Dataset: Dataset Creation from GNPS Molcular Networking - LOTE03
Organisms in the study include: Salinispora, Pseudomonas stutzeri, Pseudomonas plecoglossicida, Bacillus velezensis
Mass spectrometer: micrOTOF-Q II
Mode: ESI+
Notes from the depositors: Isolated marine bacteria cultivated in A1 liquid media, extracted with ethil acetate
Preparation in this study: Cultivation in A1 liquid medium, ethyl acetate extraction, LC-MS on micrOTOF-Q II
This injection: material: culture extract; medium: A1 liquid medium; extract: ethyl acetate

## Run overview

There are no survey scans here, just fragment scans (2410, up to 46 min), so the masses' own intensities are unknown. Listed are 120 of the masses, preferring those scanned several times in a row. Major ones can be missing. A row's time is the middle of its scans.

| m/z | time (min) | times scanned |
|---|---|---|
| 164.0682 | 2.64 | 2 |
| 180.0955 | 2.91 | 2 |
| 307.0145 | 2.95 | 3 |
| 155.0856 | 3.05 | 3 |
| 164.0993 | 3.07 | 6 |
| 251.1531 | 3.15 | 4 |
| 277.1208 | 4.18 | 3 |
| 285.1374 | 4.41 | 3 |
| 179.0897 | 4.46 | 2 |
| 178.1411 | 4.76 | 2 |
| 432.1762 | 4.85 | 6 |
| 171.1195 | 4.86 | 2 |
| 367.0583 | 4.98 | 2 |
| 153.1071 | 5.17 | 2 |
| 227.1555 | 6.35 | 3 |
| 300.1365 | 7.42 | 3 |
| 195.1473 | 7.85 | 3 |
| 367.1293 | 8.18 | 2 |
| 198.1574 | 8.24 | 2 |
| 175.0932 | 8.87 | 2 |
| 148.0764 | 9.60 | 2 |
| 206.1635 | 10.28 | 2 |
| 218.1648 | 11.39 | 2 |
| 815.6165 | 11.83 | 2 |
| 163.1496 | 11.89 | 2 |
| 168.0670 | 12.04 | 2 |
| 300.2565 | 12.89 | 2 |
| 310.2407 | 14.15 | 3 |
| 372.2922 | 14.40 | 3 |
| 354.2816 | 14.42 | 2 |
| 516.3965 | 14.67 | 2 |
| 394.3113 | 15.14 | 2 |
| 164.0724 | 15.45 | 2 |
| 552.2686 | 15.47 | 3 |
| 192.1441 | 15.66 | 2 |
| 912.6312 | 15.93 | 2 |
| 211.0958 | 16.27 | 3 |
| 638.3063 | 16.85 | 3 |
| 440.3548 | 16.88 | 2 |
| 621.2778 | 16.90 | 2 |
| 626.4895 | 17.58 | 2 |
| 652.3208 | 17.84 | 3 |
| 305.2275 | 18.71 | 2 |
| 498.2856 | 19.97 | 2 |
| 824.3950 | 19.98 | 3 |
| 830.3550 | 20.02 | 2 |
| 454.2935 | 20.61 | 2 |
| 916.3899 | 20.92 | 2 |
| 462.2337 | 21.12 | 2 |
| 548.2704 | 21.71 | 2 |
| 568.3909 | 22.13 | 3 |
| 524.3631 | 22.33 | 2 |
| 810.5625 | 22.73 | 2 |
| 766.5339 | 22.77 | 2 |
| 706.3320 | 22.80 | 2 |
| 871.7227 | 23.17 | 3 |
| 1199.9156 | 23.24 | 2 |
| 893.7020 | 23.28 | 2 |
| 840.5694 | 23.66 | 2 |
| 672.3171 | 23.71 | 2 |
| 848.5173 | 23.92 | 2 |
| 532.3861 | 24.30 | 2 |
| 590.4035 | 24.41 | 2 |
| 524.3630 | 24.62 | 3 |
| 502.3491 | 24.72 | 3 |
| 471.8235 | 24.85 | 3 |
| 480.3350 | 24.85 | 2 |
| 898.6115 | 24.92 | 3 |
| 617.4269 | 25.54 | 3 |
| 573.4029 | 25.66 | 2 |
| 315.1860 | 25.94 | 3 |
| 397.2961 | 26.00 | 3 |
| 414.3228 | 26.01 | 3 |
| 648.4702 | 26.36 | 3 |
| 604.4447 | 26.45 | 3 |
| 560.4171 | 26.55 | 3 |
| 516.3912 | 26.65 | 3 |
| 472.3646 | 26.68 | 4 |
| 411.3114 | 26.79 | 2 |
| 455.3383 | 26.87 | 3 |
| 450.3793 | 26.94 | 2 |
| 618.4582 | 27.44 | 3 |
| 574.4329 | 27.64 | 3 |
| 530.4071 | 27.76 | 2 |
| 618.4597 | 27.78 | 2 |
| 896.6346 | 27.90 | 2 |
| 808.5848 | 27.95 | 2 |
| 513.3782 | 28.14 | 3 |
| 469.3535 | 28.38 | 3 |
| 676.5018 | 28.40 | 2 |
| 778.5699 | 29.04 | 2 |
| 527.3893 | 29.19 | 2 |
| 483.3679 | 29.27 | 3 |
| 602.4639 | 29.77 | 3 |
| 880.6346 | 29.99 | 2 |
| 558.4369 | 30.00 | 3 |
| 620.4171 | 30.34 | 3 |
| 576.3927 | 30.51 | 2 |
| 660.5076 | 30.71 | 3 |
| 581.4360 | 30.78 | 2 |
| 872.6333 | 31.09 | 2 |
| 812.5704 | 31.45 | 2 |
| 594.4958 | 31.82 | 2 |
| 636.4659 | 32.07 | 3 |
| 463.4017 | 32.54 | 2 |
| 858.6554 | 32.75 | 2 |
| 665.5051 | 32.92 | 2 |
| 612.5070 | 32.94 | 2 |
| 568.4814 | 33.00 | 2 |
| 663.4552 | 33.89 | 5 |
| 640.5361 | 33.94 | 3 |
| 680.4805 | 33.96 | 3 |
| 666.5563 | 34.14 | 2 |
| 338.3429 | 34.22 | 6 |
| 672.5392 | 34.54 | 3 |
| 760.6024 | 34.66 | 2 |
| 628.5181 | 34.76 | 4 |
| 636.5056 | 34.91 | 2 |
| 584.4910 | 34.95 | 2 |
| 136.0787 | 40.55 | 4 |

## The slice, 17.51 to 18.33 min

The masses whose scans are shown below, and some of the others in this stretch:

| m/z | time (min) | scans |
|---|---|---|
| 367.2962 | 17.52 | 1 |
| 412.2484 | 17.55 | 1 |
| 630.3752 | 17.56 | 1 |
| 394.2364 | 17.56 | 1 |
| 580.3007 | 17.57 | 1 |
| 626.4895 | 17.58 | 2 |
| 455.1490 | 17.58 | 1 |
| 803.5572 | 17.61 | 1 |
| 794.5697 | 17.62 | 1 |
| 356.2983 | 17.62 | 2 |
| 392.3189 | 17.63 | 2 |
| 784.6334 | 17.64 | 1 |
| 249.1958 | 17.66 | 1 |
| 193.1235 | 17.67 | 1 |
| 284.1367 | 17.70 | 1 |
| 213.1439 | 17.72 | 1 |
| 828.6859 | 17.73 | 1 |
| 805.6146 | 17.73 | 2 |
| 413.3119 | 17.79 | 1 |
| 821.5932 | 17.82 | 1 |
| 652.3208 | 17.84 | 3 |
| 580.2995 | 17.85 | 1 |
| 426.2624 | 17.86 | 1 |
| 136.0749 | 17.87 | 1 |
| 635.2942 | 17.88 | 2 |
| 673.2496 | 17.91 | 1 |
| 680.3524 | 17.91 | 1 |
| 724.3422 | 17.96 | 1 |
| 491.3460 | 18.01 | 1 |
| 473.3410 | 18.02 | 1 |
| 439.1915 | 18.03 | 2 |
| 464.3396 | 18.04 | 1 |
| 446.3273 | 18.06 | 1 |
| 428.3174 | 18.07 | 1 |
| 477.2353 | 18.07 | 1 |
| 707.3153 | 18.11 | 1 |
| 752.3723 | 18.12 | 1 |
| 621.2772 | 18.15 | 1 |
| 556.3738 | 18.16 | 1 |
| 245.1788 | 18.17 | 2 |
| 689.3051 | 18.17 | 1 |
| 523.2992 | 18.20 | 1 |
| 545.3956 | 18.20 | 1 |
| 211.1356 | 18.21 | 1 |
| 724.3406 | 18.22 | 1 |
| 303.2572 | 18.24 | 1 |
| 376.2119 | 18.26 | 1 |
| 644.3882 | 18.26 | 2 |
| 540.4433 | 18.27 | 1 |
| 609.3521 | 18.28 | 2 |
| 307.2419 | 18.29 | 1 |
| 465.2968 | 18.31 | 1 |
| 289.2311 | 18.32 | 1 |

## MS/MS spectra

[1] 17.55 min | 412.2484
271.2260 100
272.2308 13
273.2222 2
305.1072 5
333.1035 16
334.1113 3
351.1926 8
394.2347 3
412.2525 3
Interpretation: Level 3: LPE 13:0 | C18H38NO7P | [M+H]+.
Peak assignments:
  271.2260 = C16H31O3+ (loss of C2H8NO4P)
  351.1926 = C16H32O6P+ (loss of C2H7NO)

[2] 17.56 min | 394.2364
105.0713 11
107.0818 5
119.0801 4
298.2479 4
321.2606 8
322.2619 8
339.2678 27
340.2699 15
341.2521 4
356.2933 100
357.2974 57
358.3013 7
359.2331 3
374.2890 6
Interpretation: The ion is C18H37NO6P+. Another ion of the same compound would help confirm this. Much of the strong signal is not assigned to this ion.

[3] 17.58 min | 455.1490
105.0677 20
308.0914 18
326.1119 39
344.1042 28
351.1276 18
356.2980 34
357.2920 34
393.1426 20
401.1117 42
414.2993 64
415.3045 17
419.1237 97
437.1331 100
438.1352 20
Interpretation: Mass differences fit 2 H2O to 419.1237.

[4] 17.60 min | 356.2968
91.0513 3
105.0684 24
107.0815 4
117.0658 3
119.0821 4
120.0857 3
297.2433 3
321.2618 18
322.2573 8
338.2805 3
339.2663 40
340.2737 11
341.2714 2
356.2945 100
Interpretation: Ion formula probably C24H38NO+. Estimated probability 0.75.
Peak assignments:
  105.0684 = C8H9+
  321.2618 = C24H33+ (loss of H2O + NH3)
  339.2663 = C24H35O+ (loss of NH3)
  356.2945 = C24H38NO+ precursor

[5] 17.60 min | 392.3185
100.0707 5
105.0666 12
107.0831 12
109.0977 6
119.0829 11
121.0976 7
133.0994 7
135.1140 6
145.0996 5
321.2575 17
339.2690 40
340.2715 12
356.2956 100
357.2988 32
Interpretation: Likely formula C24H41NO3 ([M+H]+, ion C24H42NO3+). Estimated probability 0.98.
Ranked candidates for C24H41NO3 [M+H]+:
  CC(CCC(N)=O)C1CCC2C3CCC4CC(O)CCC4(C)C3CC(O)C12C (0.15)
  CC(CCC(N)=O)C1CCC2C3C(O)CC4CC(O)CCC4(C)C3CCC12C (0.11)
  CC(CCC(N)=O)C1CCC2C3CC(O)C4CC(O)CCC4(C)C3CCC12C (in silico) (0.04)
  something else (0.70)
Peak assignments:
  145.0996 = C11H13+
  321.2575 = C24H33+
  339.2690 = C24H35O+ (loss of 2 H2O + NH3)
  356.2956 = C24H38NO+ (loss of 2 H2O)

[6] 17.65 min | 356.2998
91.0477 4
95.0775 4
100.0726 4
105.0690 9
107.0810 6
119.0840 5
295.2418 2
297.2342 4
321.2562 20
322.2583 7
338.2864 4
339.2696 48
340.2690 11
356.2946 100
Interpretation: Ion formula probably C24H38NO+. Estimated probability 0.75.
Peak assignments:
  105.0690 = C8H9+
  119.0840 = C9H11+
  321.2562 = C24H33+ (loss of H2O + NH3)
  338.2864 = C24H36N+ (loss of H2O)
  339.2696 = C24H35O+ (loss of NH3)
  356.2946 = C24H38NO+ precursor

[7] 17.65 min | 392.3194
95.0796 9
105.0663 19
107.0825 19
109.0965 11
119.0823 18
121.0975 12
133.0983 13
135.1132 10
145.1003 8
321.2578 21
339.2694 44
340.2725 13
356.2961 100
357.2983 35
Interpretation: Likely formula C24H41NO3 ([M+H]+, ion C24H42NO3+). Estimated probability 0.97. Class: Steroids and steroid derivatives.
Ranked candidates for C24H41NO3 [M+H]+:
  CC(CCC(N)=O)C1CCC2C3CCC4CC(O)CCC4(C)C3CC(O)C12C (0.14)
  CC(CCC(N)=O)C1CCC2C3C(O)CC4CC(O)CCC4(C)C3CCC12C (0.11)
  CC(CCC(N)=O)C1CCC2C3CC(O)C4CC(O)CCC4(C)C3CCC12C (in silico) (0.04)
  something else (0.71)
Peak assignments:
  145.1003 = C11H13+
  321.2578 = C24H33+
  339.2694 = C24H35O+ (loss of 2 H2O + NH3)
  356.2961 = C24H38NO+ (loss of 2 H2O)

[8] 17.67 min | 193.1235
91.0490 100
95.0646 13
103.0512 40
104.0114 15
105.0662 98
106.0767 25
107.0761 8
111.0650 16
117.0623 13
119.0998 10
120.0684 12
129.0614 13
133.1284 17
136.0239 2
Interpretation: Ion formula probably C12H17O2+. This scan alone may not settle the call. Much of the strong signal is not assigned to this ion.

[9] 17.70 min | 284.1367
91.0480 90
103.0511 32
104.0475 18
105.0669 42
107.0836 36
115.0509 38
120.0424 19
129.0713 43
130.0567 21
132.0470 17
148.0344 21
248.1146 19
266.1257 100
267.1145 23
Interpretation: Mass differences fit H2O to 266.1257, 2 H2O to 248.1146.

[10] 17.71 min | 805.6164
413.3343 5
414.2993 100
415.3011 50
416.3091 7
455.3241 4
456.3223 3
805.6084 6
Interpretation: Ion formula probably C48H82N2NaO6+. Estimated probability 0.62.

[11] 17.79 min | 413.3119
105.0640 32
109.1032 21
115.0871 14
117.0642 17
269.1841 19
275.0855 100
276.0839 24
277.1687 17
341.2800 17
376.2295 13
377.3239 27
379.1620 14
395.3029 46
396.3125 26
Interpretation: Mass differences fit H2O to 395.3029. Small ions: 117.0642 C4H9N2O2+, 115.0871 C5H11N2O+, 109.1032 C8H13+.

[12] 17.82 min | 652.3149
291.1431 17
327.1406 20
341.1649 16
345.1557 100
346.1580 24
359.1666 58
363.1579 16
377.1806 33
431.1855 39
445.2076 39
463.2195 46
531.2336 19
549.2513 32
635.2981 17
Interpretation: Tentative formulas, best first: C29H51NO13P+ 0.22; C36H46NO10+ 0.14.

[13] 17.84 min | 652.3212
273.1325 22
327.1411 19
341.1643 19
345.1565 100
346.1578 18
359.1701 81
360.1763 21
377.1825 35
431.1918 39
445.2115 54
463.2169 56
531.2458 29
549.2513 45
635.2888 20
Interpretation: Mass differences fit NH3 to 635.2888. Tentative formulas, best first: C29H50NO15+ 0.22.

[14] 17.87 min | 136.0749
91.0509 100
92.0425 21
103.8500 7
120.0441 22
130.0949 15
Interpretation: Ion formula probably C8H10NO+. Much of the strong signal is not assigned to this ion.

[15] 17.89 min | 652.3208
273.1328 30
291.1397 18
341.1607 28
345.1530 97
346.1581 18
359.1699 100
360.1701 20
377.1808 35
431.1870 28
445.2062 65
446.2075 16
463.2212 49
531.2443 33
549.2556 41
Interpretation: Tentative formulas, best first: C35H46N3O9+ 0.09.

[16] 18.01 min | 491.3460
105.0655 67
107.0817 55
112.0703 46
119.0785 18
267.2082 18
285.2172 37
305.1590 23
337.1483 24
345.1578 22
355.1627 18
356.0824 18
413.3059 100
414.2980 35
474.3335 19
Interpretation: No confident match or formula.

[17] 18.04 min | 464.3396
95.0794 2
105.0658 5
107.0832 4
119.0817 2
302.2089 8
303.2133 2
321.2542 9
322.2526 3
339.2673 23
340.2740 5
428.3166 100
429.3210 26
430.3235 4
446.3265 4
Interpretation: Likely CC(CCC(=O)NCCC(=O)O)C1CCC2C3CCC4CC(O)CCC4(C)C3CC(O)C12C or a close isomer (C27H45NO5, [M+H]+). Estimated probability 0.74.
Peak assignments:
  339.2673 = C24H35O+
  428.3166 = C27H42NO3+ (loss of 2 H2O)
  446.3265 = C27H44NO4+ (loss of H2O)

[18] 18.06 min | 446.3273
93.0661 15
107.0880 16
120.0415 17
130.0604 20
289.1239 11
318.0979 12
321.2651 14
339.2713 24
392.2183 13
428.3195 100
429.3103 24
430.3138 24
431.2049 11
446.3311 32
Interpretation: Elutes with scan 17, and the two masses fit one molecule, C27H45NO5, as [M+H]+ there and [M+H-H2O]+ here. The ion is then C27H44NO4+.
Peak assignments:
  339.2713 = C24H35O+ (loss of C3H9NO3)
  428.3195 = C27H42NO3+ (loss of H2O)
  446.3311 = C27H44NO4+ precursor

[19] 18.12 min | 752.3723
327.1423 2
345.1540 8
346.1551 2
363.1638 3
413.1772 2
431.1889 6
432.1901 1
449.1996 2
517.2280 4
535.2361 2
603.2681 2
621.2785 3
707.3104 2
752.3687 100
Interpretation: Likely formula C34H54O17 ([M+NH4]+, ion C34H58NO17+). Estimated probability 0.92. Class: Carboxylic acids and derivatives.
Ranked candidates for C34H54O17 [M+NH4]+:
  CCOC(=O)CC(C)OC(=O)CC(C)OC(=O)CC(C)OC(=O)CC(C)OC(=O)CC(C)OC(=O)CC(C)OC(=O)CC(C)OC(=O)CC(C)O (in silico) (0.16)
  something else (0.84)
Peak assignments:
  345.1540 = C16H25O8+
  431.1889 = C20H31O10+
  449.1996 = C20H33O11+
  517.2280 = C24H37O12+
  535.2361 = C24H39O13+
  603.2681 = C28H43O14+ (loss of C6H15NO3)
  621.2785 = C28H45O15+ (loss of C6H13NO2)
  707.3104 = C32H51O17+ (loss of C2H7N)
  752.3687 = C34H58NO17+ precursor

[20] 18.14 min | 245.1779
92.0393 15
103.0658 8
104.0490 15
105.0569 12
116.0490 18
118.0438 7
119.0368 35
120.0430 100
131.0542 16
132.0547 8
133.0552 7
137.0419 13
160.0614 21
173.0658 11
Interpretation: Tentative formulas, best first: C14H21N4+ 0.10.

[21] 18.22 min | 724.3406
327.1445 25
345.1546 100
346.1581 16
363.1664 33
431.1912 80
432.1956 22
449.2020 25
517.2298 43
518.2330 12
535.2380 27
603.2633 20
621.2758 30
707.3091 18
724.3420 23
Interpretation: Mass differences fit NH3 to 707.3091. Tentative formulas, best first: C32H54NO17+ 0.39.

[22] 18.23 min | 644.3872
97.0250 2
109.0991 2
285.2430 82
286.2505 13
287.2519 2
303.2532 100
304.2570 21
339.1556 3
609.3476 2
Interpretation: Ion formula probably C29H58NO14+.
Peak assignments:
  285.2430 = C17H33O3+
  303.2532 = C17H35O4+

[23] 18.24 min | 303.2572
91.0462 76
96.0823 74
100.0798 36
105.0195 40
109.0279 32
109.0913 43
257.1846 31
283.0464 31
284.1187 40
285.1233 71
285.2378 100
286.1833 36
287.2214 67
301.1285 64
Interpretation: Small ions: 96.0823 C6H10N+.

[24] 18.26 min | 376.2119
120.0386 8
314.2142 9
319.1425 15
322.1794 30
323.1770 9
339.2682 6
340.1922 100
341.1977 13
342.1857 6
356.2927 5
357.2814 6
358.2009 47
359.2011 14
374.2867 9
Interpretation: Ion formula probably C21H30NO5+. Estimated probability 0.60.
Peak assignments:
  314.2142 = C20H28NO2+ (loss of CH2O3)
  322.1794 = C21H24NO2+ (loss of 3 H2O)
  340.1922 = C21H26NO3+ (loss of 2 H2O)
  358.2009 = C21H28NO4+ (loss of H2O)

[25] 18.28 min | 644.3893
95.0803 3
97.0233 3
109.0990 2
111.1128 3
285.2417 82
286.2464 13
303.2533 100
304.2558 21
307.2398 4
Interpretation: Ion formula probably C29H58NO14+.
Peak assignments:
  285.2417 = C17H33O3+
  303.2533 = C17H35O4+
  307.2398 = C23H31+

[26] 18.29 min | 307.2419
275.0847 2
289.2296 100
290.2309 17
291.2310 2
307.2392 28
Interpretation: Ion formula probably C16H36O3P+. Estimated probability 0.66.

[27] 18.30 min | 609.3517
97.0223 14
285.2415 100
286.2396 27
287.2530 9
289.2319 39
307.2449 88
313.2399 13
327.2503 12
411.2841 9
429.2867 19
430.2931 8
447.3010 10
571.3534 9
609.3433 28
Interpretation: Mass differences fit C6H10O5 to 447.3010, C6H12O6 to 429.2867, C12H20O10 to 285.2415.

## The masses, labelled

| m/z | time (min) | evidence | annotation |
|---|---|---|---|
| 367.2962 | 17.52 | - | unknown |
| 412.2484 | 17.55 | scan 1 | LPE 13:0, C18H38NO7P [M+H]+ |
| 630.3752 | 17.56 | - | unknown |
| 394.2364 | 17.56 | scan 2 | probably C18H37NO6P+ (the spectrum may be mixed) |
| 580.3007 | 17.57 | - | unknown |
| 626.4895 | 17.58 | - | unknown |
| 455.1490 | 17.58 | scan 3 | unknown |
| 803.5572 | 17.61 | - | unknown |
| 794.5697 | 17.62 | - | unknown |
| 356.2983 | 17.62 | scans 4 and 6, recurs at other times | tentatively C24H38NO+ (perhaps background, or a peak's tail) |
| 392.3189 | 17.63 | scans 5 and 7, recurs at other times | probably C24H41NO3 [M+H]+ (perhaps background, or a peak's tail) |
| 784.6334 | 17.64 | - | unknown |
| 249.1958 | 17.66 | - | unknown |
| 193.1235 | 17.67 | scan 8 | tentatively C12H17O2+ (the spectrum may be mixed) |
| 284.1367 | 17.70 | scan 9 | unknown |
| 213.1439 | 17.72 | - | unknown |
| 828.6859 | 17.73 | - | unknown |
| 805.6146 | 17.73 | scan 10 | tentatively C48H82N2NaO6+ |
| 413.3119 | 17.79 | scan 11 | unknown |
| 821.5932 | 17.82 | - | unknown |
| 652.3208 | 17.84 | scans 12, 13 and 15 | unknown |
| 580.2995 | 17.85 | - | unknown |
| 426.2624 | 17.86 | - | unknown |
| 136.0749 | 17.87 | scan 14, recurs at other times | tentatively C8H10NO+ (the spectrum may be mixed) (perhaps background, or a peak's tail) |
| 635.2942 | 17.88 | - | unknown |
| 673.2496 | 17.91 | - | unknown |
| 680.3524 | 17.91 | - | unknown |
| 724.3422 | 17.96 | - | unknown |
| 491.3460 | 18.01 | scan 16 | unknown |
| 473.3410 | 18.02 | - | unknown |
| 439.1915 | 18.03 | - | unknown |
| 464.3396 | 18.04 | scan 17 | likely CC(CCC(=O)NCCC(=O)O)C1CCC2C3CCC4CC(O)CCC4(C)C3CC(O)C12C or an isomer, C27H45NO5 [M+H]+ |
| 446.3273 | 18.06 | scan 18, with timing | probably [M+H-H2O]+ of the molecule that gives 464.3396 (C27H45NO5) |
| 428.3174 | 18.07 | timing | probably [M+H-2H2O]+ of the molecule that gives 464.3396 (C27H45NO5) |
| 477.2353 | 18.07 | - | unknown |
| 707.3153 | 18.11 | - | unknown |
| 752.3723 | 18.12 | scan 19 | probably C34H54O17 [M+NH4]+ |
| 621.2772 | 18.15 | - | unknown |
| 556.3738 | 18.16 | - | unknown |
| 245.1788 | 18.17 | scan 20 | unknown |
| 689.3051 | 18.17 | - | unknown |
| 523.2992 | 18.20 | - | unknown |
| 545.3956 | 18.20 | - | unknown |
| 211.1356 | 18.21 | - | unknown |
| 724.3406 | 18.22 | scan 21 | unknown |
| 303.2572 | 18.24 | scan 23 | unknown |
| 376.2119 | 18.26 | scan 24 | tentatively C21H30NO5+ |
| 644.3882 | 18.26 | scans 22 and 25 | tentatively C29H58NO14+ |
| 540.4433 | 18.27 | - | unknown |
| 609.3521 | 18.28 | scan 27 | unknown |
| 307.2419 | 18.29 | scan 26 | tentatively C16H36O3P+ |
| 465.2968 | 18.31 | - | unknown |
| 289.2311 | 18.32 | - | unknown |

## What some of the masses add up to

- At 18.04 min, 3 masses probably come from one molecule, likely CC(CCC(=O)NCCC(=O)O)C1CCC2C3CCC4CC(O)CCC4(C)C3CC(O)C12C or an isomer (C27H45NO5): 464.3396 [M+H]+, 446.3273 [M+H-H2O]+ and 428.3174 [M+H-2H2O]+.